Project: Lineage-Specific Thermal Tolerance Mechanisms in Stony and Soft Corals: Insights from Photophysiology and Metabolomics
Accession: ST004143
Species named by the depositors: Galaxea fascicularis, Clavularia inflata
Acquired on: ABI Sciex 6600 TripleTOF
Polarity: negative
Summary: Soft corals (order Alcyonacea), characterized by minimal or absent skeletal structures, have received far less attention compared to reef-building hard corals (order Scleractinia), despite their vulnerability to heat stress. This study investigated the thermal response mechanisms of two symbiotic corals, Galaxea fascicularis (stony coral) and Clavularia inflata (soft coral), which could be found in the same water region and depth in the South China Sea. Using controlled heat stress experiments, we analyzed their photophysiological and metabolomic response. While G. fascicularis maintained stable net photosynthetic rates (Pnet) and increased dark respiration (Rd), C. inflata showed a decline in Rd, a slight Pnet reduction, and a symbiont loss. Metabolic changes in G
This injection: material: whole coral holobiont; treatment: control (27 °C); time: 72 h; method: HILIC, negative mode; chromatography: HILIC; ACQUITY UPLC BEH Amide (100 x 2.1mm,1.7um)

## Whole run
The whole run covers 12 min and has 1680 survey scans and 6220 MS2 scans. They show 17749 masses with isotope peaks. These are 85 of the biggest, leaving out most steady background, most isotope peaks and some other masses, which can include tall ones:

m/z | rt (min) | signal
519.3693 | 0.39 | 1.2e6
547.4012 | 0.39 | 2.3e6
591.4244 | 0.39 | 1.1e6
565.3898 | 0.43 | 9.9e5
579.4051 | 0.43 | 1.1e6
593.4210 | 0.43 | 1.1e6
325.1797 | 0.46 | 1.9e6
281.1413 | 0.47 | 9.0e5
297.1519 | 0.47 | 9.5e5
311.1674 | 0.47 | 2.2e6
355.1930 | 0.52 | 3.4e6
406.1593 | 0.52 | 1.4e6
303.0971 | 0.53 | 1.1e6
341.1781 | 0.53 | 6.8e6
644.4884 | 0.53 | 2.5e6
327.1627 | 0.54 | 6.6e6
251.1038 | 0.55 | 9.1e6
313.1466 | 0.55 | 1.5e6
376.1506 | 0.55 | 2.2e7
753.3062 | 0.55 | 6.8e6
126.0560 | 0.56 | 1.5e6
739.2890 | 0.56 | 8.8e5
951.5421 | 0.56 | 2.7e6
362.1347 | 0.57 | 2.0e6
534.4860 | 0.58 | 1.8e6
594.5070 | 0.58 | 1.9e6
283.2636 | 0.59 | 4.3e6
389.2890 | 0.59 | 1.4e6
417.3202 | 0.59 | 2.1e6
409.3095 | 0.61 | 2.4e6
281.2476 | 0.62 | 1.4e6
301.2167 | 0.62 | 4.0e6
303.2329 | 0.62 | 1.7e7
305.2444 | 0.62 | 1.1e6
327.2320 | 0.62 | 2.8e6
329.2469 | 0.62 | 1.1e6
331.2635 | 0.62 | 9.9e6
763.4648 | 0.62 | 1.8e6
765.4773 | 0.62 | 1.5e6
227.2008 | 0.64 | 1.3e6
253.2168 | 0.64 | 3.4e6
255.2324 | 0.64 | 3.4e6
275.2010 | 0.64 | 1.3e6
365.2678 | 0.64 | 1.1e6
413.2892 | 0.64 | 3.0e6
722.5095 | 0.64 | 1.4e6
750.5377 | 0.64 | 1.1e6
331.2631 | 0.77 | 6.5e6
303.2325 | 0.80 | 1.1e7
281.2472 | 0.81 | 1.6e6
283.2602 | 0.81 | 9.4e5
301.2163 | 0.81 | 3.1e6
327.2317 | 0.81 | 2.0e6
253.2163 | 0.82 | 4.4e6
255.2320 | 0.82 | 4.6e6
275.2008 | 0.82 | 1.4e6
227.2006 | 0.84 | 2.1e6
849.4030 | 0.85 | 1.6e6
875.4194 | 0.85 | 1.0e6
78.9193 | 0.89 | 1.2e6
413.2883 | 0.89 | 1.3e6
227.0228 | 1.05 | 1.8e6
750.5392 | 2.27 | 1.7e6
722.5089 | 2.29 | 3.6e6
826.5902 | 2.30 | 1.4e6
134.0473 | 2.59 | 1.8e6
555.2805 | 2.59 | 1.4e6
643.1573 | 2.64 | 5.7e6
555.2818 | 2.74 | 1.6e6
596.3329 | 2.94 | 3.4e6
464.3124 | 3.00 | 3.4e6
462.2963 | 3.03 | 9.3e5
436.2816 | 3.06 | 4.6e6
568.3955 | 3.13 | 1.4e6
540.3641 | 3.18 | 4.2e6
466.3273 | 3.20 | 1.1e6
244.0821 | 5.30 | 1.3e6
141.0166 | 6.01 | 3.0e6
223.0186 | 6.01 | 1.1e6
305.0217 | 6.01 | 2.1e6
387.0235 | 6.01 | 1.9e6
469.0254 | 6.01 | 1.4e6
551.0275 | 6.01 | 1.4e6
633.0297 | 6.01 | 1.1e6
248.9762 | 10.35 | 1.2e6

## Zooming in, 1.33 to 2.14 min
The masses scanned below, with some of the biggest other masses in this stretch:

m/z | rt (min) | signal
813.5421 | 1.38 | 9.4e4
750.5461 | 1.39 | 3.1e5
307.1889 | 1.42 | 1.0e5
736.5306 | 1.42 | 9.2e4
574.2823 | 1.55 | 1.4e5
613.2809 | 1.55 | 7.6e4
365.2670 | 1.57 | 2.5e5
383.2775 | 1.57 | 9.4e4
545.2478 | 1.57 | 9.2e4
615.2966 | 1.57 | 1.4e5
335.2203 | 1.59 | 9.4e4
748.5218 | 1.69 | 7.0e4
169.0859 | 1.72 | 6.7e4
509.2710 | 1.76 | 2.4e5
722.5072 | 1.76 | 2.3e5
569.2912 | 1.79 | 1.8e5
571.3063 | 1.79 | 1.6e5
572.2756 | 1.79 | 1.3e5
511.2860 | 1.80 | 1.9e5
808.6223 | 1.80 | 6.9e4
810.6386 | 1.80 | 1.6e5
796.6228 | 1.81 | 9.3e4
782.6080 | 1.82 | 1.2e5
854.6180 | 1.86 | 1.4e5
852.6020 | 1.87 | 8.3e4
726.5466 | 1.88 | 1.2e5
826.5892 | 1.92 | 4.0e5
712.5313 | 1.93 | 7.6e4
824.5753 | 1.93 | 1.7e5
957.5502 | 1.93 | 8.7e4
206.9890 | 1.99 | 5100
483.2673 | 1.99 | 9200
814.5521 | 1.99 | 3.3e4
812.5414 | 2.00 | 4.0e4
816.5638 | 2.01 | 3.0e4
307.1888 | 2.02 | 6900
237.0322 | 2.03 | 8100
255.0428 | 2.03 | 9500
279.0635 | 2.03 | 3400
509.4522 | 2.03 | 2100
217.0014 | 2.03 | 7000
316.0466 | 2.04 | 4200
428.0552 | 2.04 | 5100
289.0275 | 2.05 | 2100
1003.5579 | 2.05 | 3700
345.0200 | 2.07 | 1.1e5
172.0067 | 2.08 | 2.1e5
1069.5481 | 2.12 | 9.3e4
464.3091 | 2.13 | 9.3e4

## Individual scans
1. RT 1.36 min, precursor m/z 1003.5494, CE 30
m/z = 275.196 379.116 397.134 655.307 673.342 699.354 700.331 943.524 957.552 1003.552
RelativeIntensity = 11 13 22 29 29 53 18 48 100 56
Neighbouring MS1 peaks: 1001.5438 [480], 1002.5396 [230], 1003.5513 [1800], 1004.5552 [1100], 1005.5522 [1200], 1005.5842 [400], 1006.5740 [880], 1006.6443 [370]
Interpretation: Ion formula probably C54H84O15P-.

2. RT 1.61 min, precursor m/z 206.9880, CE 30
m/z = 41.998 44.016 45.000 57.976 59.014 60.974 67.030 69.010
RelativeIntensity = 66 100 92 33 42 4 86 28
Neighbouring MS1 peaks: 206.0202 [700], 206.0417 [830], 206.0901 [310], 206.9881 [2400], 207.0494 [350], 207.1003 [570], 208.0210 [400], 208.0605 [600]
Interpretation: Tentative formulas, best first: C5H7N2O3S2-, score 0.75. If right, neutral C5H8N2O3S2, [M-H]-. Assuming C5H7N2O3S2-: peaks explained: 69.010 C2HN2O-, 67.030 C3H3N2-, 60.974 CHOS-, 59.014 C2H3O2-, 57.976 CNS-, 45.000 CHO2-, 44.016 CH2NO-, 41.998 CNO-.

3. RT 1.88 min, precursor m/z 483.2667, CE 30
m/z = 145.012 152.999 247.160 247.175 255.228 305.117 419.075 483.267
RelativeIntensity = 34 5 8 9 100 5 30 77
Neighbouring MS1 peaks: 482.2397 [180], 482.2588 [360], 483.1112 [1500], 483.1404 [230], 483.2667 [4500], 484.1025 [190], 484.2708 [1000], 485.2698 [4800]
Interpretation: Composition C22H44O9P-; not identified further. A better scan would help confirm this. Some main peaks are unassigned, so the spectrum may be mixed.

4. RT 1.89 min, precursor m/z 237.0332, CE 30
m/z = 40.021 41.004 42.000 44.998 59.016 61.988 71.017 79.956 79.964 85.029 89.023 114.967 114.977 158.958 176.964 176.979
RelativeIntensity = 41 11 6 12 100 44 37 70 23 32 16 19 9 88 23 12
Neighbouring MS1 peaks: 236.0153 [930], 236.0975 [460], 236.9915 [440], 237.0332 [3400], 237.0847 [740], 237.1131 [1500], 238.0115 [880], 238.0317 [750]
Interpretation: Small ions: 41.004 C2HO-, 40.021 C2H2N-.

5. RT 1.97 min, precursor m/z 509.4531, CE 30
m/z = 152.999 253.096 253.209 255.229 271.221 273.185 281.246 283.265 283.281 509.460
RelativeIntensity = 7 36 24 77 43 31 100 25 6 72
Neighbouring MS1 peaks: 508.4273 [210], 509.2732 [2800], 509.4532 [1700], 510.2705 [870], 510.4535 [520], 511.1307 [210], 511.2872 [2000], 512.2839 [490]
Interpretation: Ion formula probably C32H61O4-. May be an in-source fragment. The spectrum may be mixed.

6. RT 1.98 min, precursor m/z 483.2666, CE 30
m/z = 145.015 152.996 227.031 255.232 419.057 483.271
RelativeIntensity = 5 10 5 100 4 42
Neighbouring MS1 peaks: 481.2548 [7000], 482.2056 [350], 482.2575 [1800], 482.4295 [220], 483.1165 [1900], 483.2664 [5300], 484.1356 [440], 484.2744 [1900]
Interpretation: A weak lead: LPG 16:0, C22H45O9P, [M-H]-. Confidence 0.64.
Assigned peaks: 145.015 = C5H5O5-; 152.996 = C3H6O5P-; 227.031 = C6H12O7P-; 255.232 = C16H31O2-; 483.271 = C22H44O9P- (precursor)

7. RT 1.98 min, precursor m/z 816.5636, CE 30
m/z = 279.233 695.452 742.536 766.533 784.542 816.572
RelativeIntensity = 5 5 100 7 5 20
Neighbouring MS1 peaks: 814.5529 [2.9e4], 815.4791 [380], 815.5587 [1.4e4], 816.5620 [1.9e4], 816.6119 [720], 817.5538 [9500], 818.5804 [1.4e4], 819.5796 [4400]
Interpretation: Lipid PC 34:2 (C42H80NO8P, [M+CH3COO]-); chains and positions are not fixed. Confidence 0.91.
Assigned peaks: 279.233 = C18H31O2-; 742.536 = C41H77NO8P- (C3H6O2 lost); 766.533 = C43H77NO8P-; 784.542 = C43H79NO9P- (CH4O lost); 816.572 = C44H83NO10P- (precursor)

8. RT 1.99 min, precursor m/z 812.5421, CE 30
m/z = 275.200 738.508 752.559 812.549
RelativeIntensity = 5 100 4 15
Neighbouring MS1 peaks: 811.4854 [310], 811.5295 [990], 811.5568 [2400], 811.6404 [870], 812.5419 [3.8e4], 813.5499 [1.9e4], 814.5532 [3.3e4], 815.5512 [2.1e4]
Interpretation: Likely the lipid PC 34:4 (C42H76NO8P, [M+CH3COO]-). Confidence 0.87.
Assigned peaks: 275.200 = C18H27O2-; 812.549 = C44H79NO10P- (precursor)

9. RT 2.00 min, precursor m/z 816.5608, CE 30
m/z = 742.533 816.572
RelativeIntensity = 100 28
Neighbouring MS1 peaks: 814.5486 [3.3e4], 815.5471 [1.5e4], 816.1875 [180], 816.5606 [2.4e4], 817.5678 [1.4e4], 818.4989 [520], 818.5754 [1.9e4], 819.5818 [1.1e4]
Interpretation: Lipid PC 34:2 (C42H80NO8P, [M+CH3COO]-); chains and positions are not fixed. Confidence 0.94.
Assigned peaks: 742.533 = C41H77NO8P- (C3H6O2 lost); 816.572 = C44H83NO10P- (precursor)

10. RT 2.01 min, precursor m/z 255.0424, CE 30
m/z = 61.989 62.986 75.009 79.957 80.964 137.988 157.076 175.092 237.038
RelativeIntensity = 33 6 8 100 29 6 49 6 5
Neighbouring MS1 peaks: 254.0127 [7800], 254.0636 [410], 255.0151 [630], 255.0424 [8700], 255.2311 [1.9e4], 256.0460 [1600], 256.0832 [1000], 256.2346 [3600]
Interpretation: Tentative formulas, best first: C10H11N2O4S-, score 0.81. Assuming C10H11N2O4S-: peaks explained: 157.076 C10H9N2-, 137.988 C2H4NO4S-, 80.964 HO3S-, 75.009 C2H3O3-. The spectrum may be mixed.

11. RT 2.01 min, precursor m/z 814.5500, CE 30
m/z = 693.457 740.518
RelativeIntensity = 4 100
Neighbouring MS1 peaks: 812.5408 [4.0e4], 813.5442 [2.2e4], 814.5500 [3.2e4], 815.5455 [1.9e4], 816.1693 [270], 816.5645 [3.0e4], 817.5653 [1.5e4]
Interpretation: C44H81NO10P-; most likely C42H78NO8P as [M+CH3COO]-. No structure assigned. Confidence 0.76.
Assigned peaks: 740.518 = C41H75NO8P- (C3H6O2 lost)

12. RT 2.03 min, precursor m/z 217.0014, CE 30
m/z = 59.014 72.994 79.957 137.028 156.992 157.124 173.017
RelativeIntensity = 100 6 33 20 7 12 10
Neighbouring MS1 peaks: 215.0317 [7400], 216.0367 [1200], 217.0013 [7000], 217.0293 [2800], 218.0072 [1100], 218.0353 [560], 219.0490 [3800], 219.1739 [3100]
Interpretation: Tentative formulas, best first: C5H5N4O4S-, score 0.12. Small ions: 72.994 C2HO3-, 59.014 C2H3O2-.

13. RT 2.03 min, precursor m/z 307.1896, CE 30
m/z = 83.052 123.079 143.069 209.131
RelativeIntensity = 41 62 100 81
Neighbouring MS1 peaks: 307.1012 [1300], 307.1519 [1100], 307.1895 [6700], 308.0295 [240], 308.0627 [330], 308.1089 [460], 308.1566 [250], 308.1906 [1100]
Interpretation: Ion formula probably C18H27O4-. Another ion of the same compound would help confirm this. Some main peaks are unassigned, so the spectrum may be mixed.

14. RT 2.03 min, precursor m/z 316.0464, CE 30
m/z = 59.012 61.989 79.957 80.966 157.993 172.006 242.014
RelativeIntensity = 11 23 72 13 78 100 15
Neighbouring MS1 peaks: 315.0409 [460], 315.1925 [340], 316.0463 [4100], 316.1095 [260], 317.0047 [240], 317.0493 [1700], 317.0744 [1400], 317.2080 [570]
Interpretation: Small ions: 59.012 C2H3O2-.

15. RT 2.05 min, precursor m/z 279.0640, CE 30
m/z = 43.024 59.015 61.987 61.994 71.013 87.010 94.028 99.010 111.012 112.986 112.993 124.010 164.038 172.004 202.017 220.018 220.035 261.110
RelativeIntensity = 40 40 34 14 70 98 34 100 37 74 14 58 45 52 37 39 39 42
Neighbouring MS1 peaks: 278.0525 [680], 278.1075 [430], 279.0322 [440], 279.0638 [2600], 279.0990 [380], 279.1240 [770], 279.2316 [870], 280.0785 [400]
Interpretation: Ion formula probably C9H15N2O6S-. A better scan would help confirm this. Confidence 0.74. The spectrum may be mixed.
Assigned peaks: 59.015 = C2H3O2-; 71.013 = C3H3O2-; 87.010 = C3H3O3- (C6H12N2O3S lost); 94.028 = C5H4NO- (C4H11NO5S lost); 99.010 = C4H3O3- (C5H12N2O3S lost); 111.012 = C2H7O3S- (C7H8N2O3 lost); 112.986 = C4HO4- (C5H14N2O2S lost); 164.038 = C5H10NO3S- (C4H5NO3 lost); 202.017 = C7H8NO4S- (C2H7NO2 lost)

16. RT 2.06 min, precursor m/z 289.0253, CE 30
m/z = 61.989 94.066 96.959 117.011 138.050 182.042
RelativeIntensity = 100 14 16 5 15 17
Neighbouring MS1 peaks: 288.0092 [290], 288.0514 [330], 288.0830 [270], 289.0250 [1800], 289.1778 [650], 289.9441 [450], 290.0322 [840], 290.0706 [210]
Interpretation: Tentative formulas, best first: C8H9N4O6S-, score 0.16.

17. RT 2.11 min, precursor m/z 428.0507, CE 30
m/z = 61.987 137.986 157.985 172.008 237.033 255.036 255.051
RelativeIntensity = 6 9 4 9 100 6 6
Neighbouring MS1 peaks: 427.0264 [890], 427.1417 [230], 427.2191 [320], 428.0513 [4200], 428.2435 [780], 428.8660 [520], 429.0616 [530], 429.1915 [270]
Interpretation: Tentative formulas, best first: C12H19N3O10PS-, score 0.15.

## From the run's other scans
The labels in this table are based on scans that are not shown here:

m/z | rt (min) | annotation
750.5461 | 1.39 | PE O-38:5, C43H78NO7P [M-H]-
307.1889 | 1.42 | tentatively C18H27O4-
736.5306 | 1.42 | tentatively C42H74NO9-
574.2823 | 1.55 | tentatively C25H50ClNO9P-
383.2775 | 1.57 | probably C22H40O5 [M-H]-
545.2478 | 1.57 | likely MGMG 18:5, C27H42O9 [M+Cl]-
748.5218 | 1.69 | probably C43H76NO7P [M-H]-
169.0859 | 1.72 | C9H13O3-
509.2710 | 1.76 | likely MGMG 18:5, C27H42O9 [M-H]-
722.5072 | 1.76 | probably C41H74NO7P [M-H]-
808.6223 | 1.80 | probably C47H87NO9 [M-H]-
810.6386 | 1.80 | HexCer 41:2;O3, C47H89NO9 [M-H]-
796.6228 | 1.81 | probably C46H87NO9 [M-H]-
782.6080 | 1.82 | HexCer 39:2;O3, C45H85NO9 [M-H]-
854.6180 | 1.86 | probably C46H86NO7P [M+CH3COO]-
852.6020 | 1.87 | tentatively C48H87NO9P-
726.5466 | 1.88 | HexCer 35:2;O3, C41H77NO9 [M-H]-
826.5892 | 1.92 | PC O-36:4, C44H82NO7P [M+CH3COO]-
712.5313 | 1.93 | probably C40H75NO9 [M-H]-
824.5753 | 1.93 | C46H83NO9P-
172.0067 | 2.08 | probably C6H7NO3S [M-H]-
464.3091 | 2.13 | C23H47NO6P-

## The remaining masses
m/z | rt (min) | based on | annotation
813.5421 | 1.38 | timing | probably [M+NO3]- of the molecule that gives 750.5461 (PE O-38:5)
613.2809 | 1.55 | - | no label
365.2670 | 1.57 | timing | probably [M-H-H2O]- of the molecule that gives 383.2775 (C22H40O5)
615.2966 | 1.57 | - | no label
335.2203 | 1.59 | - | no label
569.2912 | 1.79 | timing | probably [M+CH3COO]- of the molecule that gives 509.2710 (likely MGMG 18:5)
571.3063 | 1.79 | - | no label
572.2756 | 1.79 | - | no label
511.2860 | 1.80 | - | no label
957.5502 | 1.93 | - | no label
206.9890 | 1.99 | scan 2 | no label
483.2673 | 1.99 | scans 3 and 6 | tentatively LPG 16:0, C22H45O9P [M-H]-
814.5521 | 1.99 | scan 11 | probably C42H78NO8P [M+CH3COO]-
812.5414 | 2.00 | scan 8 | likely PC 34:4, C42H76NO8P [M+CH3COO]-
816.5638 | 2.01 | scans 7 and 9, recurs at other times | PC 34:2, C42H80NO8P [M+CH3COO]- (perhaps background, or a peak's tail)
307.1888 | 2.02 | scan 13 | tentatively C18H27O4- (the spectrum may be mixed)
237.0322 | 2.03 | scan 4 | no label
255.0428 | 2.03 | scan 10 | no label
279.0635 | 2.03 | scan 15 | tentatively C9H15N2O6S- (the spectrum may be mixed)
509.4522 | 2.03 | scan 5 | tentatively C32H61O4- (the spectrum may be mixed)
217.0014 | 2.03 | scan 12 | no label
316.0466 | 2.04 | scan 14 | no label
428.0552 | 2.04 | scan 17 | no label
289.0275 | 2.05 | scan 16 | no label
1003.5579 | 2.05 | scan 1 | tentatively C54H84O15P-
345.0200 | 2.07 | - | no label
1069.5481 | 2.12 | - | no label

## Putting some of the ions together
- At 1.39 min, 2 masses probably come from one molecule, PE O-38:5 (C43H78NO7P): 750.5461 [M-H]- and 813.5421 [M+NO3]-.
- At 1.57 min, 2 masses probably come from one molecule, C22H40O5: 383.2775 [M-H]- and 365.2670 [M-H-H2O]-.
- At 1.76 min, 2 masses probably come from one molecule, likely MGMG 18:5 (C27H42O9): 509.2710 [M-H]- and 569.2912 [M+CH3COO]-.